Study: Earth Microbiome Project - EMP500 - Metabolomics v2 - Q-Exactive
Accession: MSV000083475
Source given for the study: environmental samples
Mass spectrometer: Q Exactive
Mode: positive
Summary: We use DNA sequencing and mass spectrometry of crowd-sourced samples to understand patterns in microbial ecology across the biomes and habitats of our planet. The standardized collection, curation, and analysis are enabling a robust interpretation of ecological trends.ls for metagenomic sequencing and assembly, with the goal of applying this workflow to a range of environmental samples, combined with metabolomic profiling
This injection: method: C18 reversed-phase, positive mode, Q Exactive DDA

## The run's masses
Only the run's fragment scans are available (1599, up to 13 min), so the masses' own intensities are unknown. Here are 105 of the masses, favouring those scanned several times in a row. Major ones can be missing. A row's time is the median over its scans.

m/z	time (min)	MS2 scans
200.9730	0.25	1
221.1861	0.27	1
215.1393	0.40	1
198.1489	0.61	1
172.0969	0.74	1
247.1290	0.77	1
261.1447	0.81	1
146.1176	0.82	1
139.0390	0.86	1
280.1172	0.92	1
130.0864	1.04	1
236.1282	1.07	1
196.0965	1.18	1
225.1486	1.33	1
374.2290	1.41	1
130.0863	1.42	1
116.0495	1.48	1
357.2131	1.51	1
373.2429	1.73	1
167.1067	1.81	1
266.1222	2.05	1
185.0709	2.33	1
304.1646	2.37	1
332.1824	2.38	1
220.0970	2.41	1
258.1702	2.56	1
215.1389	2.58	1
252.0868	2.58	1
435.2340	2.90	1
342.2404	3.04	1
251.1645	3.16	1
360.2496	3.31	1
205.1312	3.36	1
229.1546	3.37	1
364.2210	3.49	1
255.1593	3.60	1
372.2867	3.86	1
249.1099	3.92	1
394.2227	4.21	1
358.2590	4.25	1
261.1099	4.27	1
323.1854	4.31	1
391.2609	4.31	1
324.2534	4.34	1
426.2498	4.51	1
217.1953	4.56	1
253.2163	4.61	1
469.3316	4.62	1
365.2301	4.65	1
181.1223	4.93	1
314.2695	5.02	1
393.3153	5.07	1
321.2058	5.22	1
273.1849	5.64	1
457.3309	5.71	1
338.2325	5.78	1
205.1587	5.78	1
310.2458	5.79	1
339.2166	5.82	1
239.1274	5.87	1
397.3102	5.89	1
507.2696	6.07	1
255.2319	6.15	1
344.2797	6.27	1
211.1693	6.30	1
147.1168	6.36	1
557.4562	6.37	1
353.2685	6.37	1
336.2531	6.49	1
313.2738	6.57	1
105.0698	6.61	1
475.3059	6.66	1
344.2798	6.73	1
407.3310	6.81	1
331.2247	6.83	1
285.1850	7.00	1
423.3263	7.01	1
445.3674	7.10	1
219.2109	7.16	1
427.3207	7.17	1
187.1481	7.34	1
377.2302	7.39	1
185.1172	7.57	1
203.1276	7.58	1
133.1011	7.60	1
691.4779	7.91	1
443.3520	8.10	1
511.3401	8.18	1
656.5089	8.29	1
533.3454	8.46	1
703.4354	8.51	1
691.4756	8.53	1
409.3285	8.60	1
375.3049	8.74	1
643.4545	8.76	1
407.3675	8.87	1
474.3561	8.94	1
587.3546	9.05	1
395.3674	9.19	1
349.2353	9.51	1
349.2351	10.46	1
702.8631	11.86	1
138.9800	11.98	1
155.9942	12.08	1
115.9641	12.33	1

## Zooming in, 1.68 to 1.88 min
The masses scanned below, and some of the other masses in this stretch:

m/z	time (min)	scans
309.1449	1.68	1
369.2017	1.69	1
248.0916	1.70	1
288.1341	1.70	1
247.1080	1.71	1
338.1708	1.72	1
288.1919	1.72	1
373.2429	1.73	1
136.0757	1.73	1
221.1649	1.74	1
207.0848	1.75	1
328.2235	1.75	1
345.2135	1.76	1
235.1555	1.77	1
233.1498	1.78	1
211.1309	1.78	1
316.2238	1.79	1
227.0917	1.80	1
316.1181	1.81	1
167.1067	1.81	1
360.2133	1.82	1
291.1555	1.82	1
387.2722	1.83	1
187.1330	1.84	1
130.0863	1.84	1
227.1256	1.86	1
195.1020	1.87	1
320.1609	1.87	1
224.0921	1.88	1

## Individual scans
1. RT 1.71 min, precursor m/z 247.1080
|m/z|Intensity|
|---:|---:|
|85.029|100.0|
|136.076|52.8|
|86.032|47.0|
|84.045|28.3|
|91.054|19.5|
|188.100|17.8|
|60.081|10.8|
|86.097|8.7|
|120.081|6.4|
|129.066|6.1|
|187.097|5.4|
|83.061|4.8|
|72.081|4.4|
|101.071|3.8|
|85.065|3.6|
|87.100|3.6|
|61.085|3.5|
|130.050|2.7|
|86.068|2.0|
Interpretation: Composition C13H15N2O3+; not identified further. Likely class: Carboxylic acids and derivatives.
Peak formulas, by exact mass:
  60.081: C3H10N+
  72.081: C4H10N+
  83.061: C4H7N2+
  84.045: C4H6NO+
  85.029: C4H5O2+
  91.054: C7H7+
  120.081: C8H10N+
  129.066: C5H9N2O2+
  136.076: C8H10NO+

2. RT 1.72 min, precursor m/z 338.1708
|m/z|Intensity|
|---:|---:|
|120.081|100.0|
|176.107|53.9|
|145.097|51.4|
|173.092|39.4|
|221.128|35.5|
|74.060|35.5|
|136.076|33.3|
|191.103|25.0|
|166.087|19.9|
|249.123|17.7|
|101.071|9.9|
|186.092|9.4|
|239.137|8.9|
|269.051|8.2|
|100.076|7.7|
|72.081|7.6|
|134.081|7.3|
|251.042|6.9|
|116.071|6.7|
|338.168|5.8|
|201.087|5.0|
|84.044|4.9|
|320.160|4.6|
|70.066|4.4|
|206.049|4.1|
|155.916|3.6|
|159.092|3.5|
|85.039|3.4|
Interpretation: C16H24N3O5+; most likely C16H23N3O5 as [M+H]+. No structure assigned. Likely class: Polypeptides.
Peak formulas, by exact mass:
  70.066: C4H8N+
  72.081: C4H10N+
  74.060: C3H8NO+
  84.044: C4H6NO+
  100.076: C5H10NO+
  101.071: C4H9N2O+
  116.071: C5H10NO2+
  120.081: C8H10N+
  134.081: C5H12NO3+
  136.076: C8H10NO+
  166.087: C9H12NO2+
  173.092: C7H13N2O3+
  176.107: C11H14NO+
  186.092: C12H12NO+
  191.103: C7H15N2O4+
  201.087: C8H13N2O4+
  221.128: C12H17N2O2+
  249.123: C13H17N2O3+ loss of C3H7NO2
  320.160: C16H22N3O4+ loss of H2O
  338.168: C16H24N3O5+ (precursor)
Candidates for C16H23N3O5 [M+H]+, with the chance of each:
  Phe-Thr-Ala, CC(NC(=O)C(NC(=O)C(N)Cc1ccccc1)C(C)O)C(=O)O: 15%
  Thr-Phe-Ala, CC(NC(=O)C(Cc1ccccc1)NC(=O)C(N)C(C)O)C(=O)O: 6%
  something else: 79%

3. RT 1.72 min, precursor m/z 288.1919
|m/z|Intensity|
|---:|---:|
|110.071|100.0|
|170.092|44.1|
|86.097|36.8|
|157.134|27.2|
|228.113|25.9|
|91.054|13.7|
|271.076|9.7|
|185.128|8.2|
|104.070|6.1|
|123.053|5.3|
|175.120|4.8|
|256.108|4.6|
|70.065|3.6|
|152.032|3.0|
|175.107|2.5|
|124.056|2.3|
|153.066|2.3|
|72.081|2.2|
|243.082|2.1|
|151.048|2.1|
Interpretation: C13H26N3O4+; most likely C13H25N3O4 as [M+H]+. No structure assigned.
Peak formulas, by exact mass:
  86.097: C5H12N+
  91.054: C7H7+
  104.070: C4H10NO2+
  110.071: C5H8N3+
  157.134: C8H17N2O+
  170.092: C7H12N3O2+
  185.128: C9H17N2O2+

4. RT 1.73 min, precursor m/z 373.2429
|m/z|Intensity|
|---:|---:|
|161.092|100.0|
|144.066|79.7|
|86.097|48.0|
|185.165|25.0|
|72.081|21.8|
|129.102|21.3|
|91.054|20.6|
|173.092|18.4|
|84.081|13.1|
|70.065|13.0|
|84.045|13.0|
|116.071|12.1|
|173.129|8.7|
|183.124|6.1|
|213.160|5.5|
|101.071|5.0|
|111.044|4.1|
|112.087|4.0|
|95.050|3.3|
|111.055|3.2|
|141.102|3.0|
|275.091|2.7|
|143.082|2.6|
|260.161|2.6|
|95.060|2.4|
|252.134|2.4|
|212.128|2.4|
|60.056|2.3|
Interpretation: C17H33N4O5+; most likely C17H32N4O5 as [M+H]+. No structure assigned.
Peak formulas, by exact mass:
  70.065: C4H8N+
  72.081: C4H10N+
  84.045: C4H6NO+
  84.081: C5H10N+
  86.097: C5H12N+
  91.054: C7H7+
  101.071: C4H9N2O+
  111.044: C6H7O2+
  112.087: C5H10N3+
  116.071: C5H10NO2+
  129.102: C6H13N2O+
  144.066: C6H10NO3+
  161.092: C6H13N2O3+
  173.092: C7H13N2O3+
  173.129: C8H17N2O2+
  183.124: C8H15N4O+
  185.165: C10H21N2O+
  213.160: C11H21N2O2+

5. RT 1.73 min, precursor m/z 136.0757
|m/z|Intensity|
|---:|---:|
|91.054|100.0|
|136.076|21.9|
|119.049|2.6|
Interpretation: Composition C8H10NO+; not identified further. May be an in-source fragment.
Peak formulas, by exact mass:
  91.054: C7H7+ loss of CH3NO
  136.076: C8H10NO+ (precursor)

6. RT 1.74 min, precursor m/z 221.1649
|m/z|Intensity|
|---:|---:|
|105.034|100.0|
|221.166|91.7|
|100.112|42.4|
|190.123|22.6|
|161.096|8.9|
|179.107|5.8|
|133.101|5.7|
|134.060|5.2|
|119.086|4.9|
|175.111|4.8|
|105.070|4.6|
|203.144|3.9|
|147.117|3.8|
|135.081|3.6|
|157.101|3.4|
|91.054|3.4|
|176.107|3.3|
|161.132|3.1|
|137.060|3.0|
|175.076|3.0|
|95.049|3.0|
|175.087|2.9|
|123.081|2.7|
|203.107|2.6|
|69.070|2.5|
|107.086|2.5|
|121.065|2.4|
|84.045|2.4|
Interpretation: C13H21N2O+; most likely C13H20N2O as [M+H]+. No structure assigned.
Peak formulas, by exact mass:
  100.112: C6H14N+
  105.034: C7H5O+
  105.070: C8H9+
  119.086: C9H11+
  134.060: C8H8NO+ loss of C5H13N
  161.096: C11H13O+ loss of C2H8N2
  175.111: C12H15O+ loss of CH6N2
  190.123: C12H16NO+ loss of CH5N
  221.166: C13H21N2O+ (precursor)
Candidates for C13H20N2O [M+H]+, with the chance of each:
  N-[5-(methylamino)pentyl]benzamide, CNCCCCCNC(=O)c1ccccc1: 32%
  N-(6-aminohexyl)benzamide, NCCCCCCNC(=O)c1ccccc1: 14%
  N-[4-(dimethylamino)butyl]benzamide, CN(C)CCCCNC(=O)c1ccccc1 (in silico): 3%
  something else: 51%

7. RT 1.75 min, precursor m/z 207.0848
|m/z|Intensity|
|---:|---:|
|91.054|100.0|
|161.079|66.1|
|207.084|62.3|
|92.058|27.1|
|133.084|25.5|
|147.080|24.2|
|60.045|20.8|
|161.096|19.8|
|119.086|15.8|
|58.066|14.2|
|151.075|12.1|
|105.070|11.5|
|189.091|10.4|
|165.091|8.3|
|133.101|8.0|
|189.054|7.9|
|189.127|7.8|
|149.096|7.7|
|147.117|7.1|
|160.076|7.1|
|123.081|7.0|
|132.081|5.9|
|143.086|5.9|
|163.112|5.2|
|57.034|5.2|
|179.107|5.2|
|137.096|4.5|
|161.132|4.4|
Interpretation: Tentative composition C11H12NO3+. What was isolated is the M+1 isotope of that ion.

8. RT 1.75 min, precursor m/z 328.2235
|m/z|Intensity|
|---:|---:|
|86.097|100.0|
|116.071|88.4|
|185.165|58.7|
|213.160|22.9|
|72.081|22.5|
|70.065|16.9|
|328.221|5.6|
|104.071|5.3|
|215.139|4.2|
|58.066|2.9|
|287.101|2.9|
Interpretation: C16H30N3O4+; most likely C16H29N3O4 as [M+H]+. No structure assigned.
Peak formulas, by exact mass:
  70.065: C4H8N+
  72.081: C4H10N+
  86.097: C5H12N+
  104.071: C4H10NO2+
  116.071: C5H10NO2+
  185.165: C10H21N2O+
  213.160: C11H21N2O2+
  215.139: C10H19N2O3+
  328.221: C16H30N3O4+ (precursor)
Candidates for C16H29N3O4 [M+H]+, with the chance of each:
  Ile-Val-Pro, CCC(C)C(N)C(=O)NC(C(=O)N1CCCC1C(=O)O)C(C)C: 10%
  Val-Ile-Pro, CCC(C)C(NC(=O)C(N)C(C)C)C(=O)N1CCCC1C(=O)O: 8%
  Leu-Val-Pro, CC(C)CC(N)C(=O)NC(C(=O)N1CCCC1C(=O)O)C(C)C: 6%
  Val-Leu-Pro, CC(C)CC(NC(=O)C(N)C(C)C)C(=O)N1CCCC1C(=O)O: 4%
  something else: 72%

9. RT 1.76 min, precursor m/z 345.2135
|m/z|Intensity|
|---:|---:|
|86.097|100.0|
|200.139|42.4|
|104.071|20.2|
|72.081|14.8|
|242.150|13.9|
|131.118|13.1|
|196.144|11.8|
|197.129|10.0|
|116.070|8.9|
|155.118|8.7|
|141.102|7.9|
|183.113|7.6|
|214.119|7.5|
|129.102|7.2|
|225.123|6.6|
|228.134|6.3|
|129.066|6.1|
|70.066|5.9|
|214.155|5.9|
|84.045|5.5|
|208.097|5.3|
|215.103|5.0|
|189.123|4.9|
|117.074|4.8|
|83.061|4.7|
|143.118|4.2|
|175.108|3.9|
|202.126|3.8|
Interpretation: C15H29N4O5+; most likely C15H28N4O5 as [M+H]+. No structure assigned.
Peak formulas, by exact mass:
  70.066: C4H8N+
  72.081: C4H10N+
  83.061: C4H7N2+
  84.045: C4H6NO+
  86.097: C5H12N+
  104.071: C4H10NO2+
  116.070: C5H10NO2+
  129.066: C5H9N2O2+
  129.102: C6H13N2O+
  131.118: C6H15N2O+
  141.102: C7H13N2O+
  143.118: C7H15N2O+
  155.118: C8H15N2O+
  183.113: C9H15N2O2+
  189.123: C8H17N2O3+
  196.144: C10H18N3O+
  197.129: C10H17N2O2+
  200.139: C9H18N3O2+
  214.119: C9H16N3O3+
  214.155: C10H20N3O2+
  215.103: C9H15N2O4+
  225.123: C11H17N2O3+
  228.134: C10H18N3O3+
  242.150: C11H20N3O3+

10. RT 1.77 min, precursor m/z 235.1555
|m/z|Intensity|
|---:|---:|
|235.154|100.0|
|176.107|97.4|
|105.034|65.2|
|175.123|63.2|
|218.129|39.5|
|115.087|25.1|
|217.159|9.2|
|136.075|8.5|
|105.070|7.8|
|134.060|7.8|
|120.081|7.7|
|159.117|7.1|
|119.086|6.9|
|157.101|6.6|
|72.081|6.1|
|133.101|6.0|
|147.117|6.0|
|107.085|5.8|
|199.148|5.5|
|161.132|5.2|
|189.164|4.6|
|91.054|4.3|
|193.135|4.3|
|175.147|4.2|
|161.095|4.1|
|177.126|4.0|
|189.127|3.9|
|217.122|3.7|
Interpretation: Composition C12H19N4O+; not identified further. Likely class: Benzene and substituted derivatives.
Peak formulas, by exact mass:
  72.081: C4H10N+
  91.054: C7H7+
  105.034: C7H5O+
  105.070: C8H9+
  107.085: C8H11+
  115.087: C5H11N2O+
  119.086: C9H11+
  120.081: C8H10N+
  134.060: C8H8NO+
  136.075: C8H10NO+ loss of C4H9N3
  175.123: C11H15N2+ loss of CH4N2O
  176.107: C11H14NO+ loss of CH5N3
  218.129: C12H16N3O+ loss of NH3
  235.154: C12H19N4O+ (precursor)

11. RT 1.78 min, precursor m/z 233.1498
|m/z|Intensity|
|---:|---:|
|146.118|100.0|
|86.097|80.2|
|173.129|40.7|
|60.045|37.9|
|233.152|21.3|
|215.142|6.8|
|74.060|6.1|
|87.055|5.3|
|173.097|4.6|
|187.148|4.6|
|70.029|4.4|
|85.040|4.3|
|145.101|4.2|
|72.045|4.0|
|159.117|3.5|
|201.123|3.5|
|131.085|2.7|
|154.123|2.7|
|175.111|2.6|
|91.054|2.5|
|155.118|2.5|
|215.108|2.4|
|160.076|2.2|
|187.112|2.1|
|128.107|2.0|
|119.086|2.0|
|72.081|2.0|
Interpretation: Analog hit: Ser-Ile | CCC(C)C(NC(=O)C(N)CO)C(=O)O | [M+H]+ | delta +14.0157 | +CH2. So [M+H]+ of C10H20N2O4. Suggests one more CH2 (methylated form or homolog). The formula is firmer than the structure.
Peak formulas, by exact mass:
  60.045: C2H6NO+
  72.081: C4H10N+
  74.060: C3H8NO+
  86.097: C5H12N+
  87.055: C3H7N2O+
  119.086: C9H11+
  128.107: C7H14NO+
  146.118: C7H16NO2+ loss of C3H5NO2
  155.118: C8H15N2O+ loss of C2H6O3
  173.129: C8H17N2O2+ loss of C2H4O2
  201.123: C9H17N2O3+ loss of CH4O
  233.152: C10H21N2O4+ (precursor)

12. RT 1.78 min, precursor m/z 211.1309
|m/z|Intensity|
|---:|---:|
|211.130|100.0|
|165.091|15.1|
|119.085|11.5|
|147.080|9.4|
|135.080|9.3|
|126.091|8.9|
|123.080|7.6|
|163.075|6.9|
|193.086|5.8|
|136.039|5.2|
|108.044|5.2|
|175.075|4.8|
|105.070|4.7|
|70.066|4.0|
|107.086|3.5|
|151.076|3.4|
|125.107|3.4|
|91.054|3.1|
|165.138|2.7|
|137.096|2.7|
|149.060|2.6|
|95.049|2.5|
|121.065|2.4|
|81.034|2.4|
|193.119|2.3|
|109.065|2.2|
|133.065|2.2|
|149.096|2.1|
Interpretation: Mass differences fit H2O to 193.119. Low-mass fragments fit 165.138 C10H17N2+, 151.076 C9H11O2+, 149.096 C10H13O+, 137.096 C9H13O+, 135.080 C9H11O+, 123.080 C8H11O+, 119.085 C9H11+, 109.065 C7H9O+, 107.086 C8H11+, 95.049 C6H7O+, 91.054 C7H7+. Commonly read as 91.054 (benzyl or tropylium), though other structures fit. No confident formula. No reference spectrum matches.

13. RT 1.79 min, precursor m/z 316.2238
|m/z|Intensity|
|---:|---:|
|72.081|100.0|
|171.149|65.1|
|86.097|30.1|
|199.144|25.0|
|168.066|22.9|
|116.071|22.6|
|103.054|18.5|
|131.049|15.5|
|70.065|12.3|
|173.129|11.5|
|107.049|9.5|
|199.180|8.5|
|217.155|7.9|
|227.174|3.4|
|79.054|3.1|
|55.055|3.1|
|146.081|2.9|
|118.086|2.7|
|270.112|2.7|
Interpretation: Tentatively CC(C)C(N)C(=O)NC(C(=O)NC(C(=O)O)C(C)C)C(C)C or a related isomer (C15H29N3O4, [M+H]+). Likely class: Polypeptides.
Peak formulas, by exact mass:
  70.065: C4H8N+
  72.081: C4H10N+
  86.097: C5H12N+
  103.054: C8H7+
  107.049: C7H7O+
  116.071: C5H10NO2+
  131.049: C9H7O+
  168.066: C8H10NO3+
  171.149: C9H19N2O+
  173.129: C8H17N2O2+
  199.144: C10H19N2O2+
  199.180: C11H23N2O+
  217.155: C10H21N2O3+ loss of C5H9NO

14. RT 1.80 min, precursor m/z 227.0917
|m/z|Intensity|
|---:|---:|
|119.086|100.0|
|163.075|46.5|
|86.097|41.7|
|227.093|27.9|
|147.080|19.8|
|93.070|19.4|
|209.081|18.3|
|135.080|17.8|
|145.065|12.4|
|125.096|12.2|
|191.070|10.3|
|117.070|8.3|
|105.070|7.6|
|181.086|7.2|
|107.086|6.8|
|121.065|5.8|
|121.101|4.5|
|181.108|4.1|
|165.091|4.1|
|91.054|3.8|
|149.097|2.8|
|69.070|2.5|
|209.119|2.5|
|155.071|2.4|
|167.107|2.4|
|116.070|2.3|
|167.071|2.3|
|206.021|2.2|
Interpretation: Mass differences fit H2O to 209.081, 2 H2O to 191.070, CH2O2 + H2O to 163.075. Low-mass fragments fit 135.080 C9H11O+, 125.096 C8H13O+, 121.065 C8H9O+, 119.086 C9H11+, 117.070 C9H9+, 107.086 C8H11+, 105.070 C8H9+, 93.070 C7H9+. No confident formula. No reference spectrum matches.

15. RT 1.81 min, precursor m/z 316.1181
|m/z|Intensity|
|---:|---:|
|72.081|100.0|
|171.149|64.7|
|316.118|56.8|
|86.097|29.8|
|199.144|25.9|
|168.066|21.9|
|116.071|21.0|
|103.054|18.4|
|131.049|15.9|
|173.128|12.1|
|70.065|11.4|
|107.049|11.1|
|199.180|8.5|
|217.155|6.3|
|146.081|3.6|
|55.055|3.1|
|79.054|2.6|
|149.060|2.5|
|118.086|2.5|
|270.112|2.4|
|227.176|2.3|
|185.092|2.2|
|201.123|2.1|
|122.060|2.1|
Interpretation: Tentative composition C17H18NO5+. A better scan would help confirm this.
Peak formulas, by exact mass:
  70.065: C4H8N+
  72.081: C4H10N+
  86.097: C5H12N+
  103.054: C8H7+
  107.049: C7H7O+
  116.071: C5H10NO2+
  131.049: C9H7O+
  168.066: C8H10NO3+
  316.118: C17H18NO5+ (precursor)

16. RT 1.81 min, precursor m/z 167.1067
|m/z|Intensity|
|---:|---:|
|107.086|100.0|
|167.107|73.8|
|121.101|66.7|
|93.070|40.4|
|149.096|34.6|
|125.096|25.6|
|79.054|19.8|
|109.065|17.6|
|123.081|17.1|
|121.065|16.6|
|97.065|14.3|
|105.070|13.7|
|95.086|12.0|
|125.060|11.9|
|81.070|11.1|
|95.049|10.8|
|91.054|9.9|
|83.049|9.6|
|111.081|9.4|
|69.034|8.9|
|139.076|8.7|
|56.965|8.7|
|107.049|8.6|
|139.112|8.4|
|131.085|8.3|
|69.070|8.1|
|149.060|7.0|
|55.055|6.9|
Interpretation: Composition C10H15O2+; not identified further.
Peak formulas, by exact mass:
  55.055: C4H7+
  69.034: C4H5O+ loss of C6H10O
  69.070: C5H9+ loss of C5H6O2
  79.054: C6H7+ loss of C4H8O2
  81.070: C6H9+ loss of C4H6O2
  83.049: C5H7O+ loss of C5H8O
  91.054: C7H7+ loss of C3H8O2
  93.070: C7H9+ loss of C3H6O2
  95.049: C6H7O+ loss of C4H8O
  95.086: C7H11+ loss of C3H4O2
  97.065: C6H9O+ loss of C4H6O
  105.070: C8H9+ loss of C2H6O2
  107.049: C7H7O+ loss of C3H8O
  107.086: C8H11+ loss of C2H4O2
  109.065: C7H9O+ loss of C3H6O
  111.081: C7H11O+ loss of C3H4O
  121.065: C8H9O+ loss of C2H6O
  123.081: C8H11O+ loss of C2H4O
  125.060: C7H9O2+ loss of C3H6
  125.096: C8H13O+ loss of C2H2O
  139.076: C8H11O2+ loss of C2H4
  139.112: C9H15O+ loss of CO
  149.096: C10H13O+ loss of H2O
  167.107: C10H15O2+ (precursor)

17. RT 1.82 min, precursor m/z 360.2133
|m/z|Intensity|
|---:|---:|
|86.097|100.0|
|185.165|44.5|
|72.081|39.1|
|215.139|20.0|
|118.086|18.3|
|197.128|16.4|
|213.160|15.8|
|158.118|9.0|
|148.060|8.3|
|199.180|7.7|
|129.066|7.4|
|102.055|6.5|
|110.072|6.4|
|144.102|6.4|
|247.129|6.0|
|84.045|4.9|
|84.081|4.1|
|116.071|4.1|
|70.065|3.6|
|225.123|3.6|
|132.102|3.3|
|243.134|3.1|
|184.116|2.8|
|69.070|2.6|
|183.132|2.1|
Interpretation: C16H30N3O6+; most likely C16H29N3O6 as [M+H]+. No structure assigned. Likely class: Polypeptides.
Peak formulas, by exact mass:
  72.081: C4H10N+
  84.045: C4H6NO+
  84.081: C5H10N+
  86.097: C5H12N+
  102.055: C4H8NO2+
  110.072: C5H8N3+
  116.071: C5H10NO2+
  118.086: C5H12NO2+
  129.066: C5H9N2O2+
  144.102: C7H14NO2+
  148.060: C5H10NO4+
  158.118: C8H16NO2+
  185.165: C10H21N2O+
  197.128: C10H17N2O2+
  199.180: C11H23N2O+
  213.160: C11H21N2O2+
  215.139: C10H19N2O3+
  247.129: C10H19N2O5+
Candidates for C16H29N3O6 [M+H]+, with the chance of each:
  Ile-Val-Glu, CCC(C)C(N)C(=O)NC(C(=O)NC(CCC(=O)O)C(=O)O)C(C)C: 48%
  Leu-Val-Glu, CC(C)CC(N)C(=O)NC(C(=O)NC(CCC(=O)O)C(=O)O)C(C)C: 6%
  Val-Ile-Glu, CCC(C)C(NC(=O)C(N)C(C)C)C(=O)NC(CCC(=O)O)C(=O)O: 4%
  something else: 42%

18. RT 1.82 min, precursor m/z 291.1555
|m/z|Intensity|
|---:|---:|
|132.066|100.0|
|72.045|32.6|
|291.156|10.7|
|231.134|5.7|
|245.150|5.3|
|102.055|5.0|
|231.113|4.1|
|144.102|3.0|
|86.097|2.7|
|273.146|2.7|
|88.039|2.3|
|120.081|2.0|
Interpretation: C12H23N2O6+; most likely C12H22N2O6 as [M+H]+. No structure assigned.
Peak formulas, by exact mass:
  72.045: C3H6NO+
  102.055: C4H8NO2+
  132.066: C5H10NO3+
  231.134: C10H19N2O4+ loss of C2H4O2
  245.150: C11H21N2O4+ loss of CH2O2
  291.156: C12H23N2O6+ (precursor)

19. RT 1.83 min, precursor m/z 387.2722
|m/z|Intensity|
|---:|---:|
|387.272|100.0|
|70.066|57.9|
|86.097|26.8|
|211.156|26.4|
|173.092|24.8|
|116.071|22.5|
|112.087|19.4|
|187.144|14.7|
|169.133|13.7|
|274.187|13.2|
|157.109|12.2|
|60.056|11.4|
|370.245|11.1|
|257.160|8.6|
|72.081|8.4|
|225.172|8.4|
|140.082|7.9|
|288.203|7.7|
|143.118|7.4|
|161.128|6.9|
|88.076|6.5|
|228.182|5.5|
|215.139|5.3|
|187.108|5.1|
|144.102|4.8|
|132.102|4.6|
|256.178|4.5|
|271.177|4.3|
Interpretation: C17H35N6O4+; most likely C17H34N6O4 as [M+H]+. No structure assigned.
Peak formulas, by exact mass:
  70.066: C4H8N+
  72.081: C4H10N+
  86.097: C5H12N+
  88.076: C4H10NO+
  112.087: C5H10N3+
  116.071: C5H10NO2+
  132.102: C6H14NO2+
  140.082: C6H10N3O+
  143.118: C7H15N2O+
  144.102: C7H14NO2+
  157.109: C6H13N4O+
  161.128: C7H17N2O2+
  169.133: C9H17N2O+
  173.092: C7H13N2O3+
  187.108: C8H15N2O3+
  187.144: C9H19N2O2+
  211.156: C10H19N4O+
  215.139: C10H19N2O3+
  225.172: C11H21N4O+
  228.182: C10H22N5O+
  257.160: C11H21N4O3+
  271.177: C12H23N4O3+
  274.187: C11H24N5O3+
  288.203: C12H26N5O3+ loss of C5H9NO
  370.245: C17H32N5O4+ loss of NH3
  387.272: C17H35N6O4+ (precursor)
Candidates for C17H34N6O4 [M+H]+, with the chance of each:
  Arg-Val-Ile, CCC(C)C(NC(=O)C(NC(=O)C(N)CCCN=C(N)N)C(C)C)C(=O)O: 17%
  Arg-Val-Leu, CC(C)CC(NC(=O)C(NC(=O)C(N)CCCN=C(N)N)C(C)C)C(=O)O: 9%
  something else: 74%

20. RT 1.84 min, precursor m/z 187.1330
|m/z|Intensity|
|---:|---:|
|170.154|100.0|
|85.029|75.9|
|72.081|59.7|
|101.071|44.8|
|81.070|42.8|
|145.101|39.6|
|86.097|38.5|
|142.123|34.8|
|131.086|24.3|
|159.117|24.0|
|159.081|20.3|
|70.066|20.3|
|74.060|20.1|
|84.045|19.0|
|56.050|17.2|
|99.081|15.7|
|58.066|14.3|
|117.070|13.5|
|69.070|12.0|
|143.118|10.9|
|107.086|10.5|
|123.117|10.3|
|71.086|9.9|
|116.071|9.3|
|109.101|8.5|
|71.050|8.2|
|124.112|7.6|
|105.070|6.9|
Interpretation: Mass differences fit CH2O2 + H2O to 123.117. Low-mass fragments fit 143.118 C7H15N2O+, 142.123 C8H16NO+, 124.112 C8H14N+, 123.117 C9H15+, 116.071 C5H10NO2+, 109.101 C8H13+, 99.081 C6H11O+, 85.029 C4H5O2+, 81.070 C6H9+, 71.086 C5H11+, 71.050 C4H7O+. No confident formula. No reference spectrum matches.

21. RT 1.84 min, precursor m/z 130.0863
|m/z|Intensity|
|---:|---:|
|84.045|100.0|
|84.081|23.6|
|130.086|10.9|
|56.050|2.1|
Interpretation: [M+H]+ of C6H11NO2; best candidate, uncertain: Pipecolic acid, O=C(O)C1CCCCN1. Likely class: Carboxylic acids and derivatives.
Peak formulas, by exact mass:
  84.045: C4H6NO+ loss of C2H6O
  84.081: C5H10N+ loss of CH2O2
  130.086: C6H12NO2+ (precursor)
Candidates for C6H11NO2 [M+H]+, with the chance of each:
  Pipecolic acid, O=C(O)C1CCCCN1: 68%
  something else: 32%

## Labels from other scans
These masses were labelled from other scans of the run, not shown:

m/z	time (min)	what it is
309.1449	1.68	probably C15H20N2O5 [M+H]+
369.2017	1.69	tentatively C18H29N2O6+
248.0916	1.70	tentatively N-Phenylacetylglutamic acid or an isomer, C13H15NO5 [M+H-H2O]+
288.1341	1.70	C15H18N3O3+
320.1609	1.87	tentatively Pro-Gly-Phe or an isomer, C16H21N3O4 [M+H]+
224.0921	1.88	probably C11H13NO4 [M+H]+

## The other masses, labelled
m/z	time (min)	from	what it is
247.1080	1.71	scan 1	C13H15N2O3+
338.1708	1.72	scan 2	probably C16H23N3O5 [M+H]+
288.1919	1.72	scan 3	probably C13H25N3O4 [M+H]+
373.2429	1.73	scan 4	probably C17H32N4O5 [M+H]+
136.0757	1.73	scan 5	C8H10NO+
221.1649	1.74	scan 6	probably C13H20N2O [M+H]+
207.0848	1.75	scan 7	perhaps an isotope peak of C11H12NO3+
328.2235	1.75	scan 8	probably C16H29N3O4 [M+H]+
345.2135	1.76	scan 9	probably C15H28N4O5 [M+H]+
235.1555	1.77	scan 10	C12H19N4O+
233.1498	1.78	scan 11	probably C10H20N2O4 [M+H]+
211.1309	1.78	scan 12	unlabelled
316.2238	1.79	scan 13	tentatively CC(C)C(N)C(=O)NC(C(=O)NC(C(=O)O)C(C)C)C(C)C or an isomer, C15H29N3O4 [M+H]+
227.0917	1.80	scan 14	unlabelled
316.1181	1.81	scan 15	tentatively C17H18NO5+
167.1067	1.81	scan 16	C10H15O2+
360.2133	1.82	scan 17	probably C16H29N3O6 [M+H]+
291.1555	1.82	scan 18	probably C12H22N2O6 [M+H]+
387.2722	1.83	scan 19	probably C17H34N6O4 [M+H]+
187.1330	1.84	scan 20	unlabelled
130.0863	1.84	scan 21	tentatively Pipecolic acid, C6H11NO2 [M+H]+
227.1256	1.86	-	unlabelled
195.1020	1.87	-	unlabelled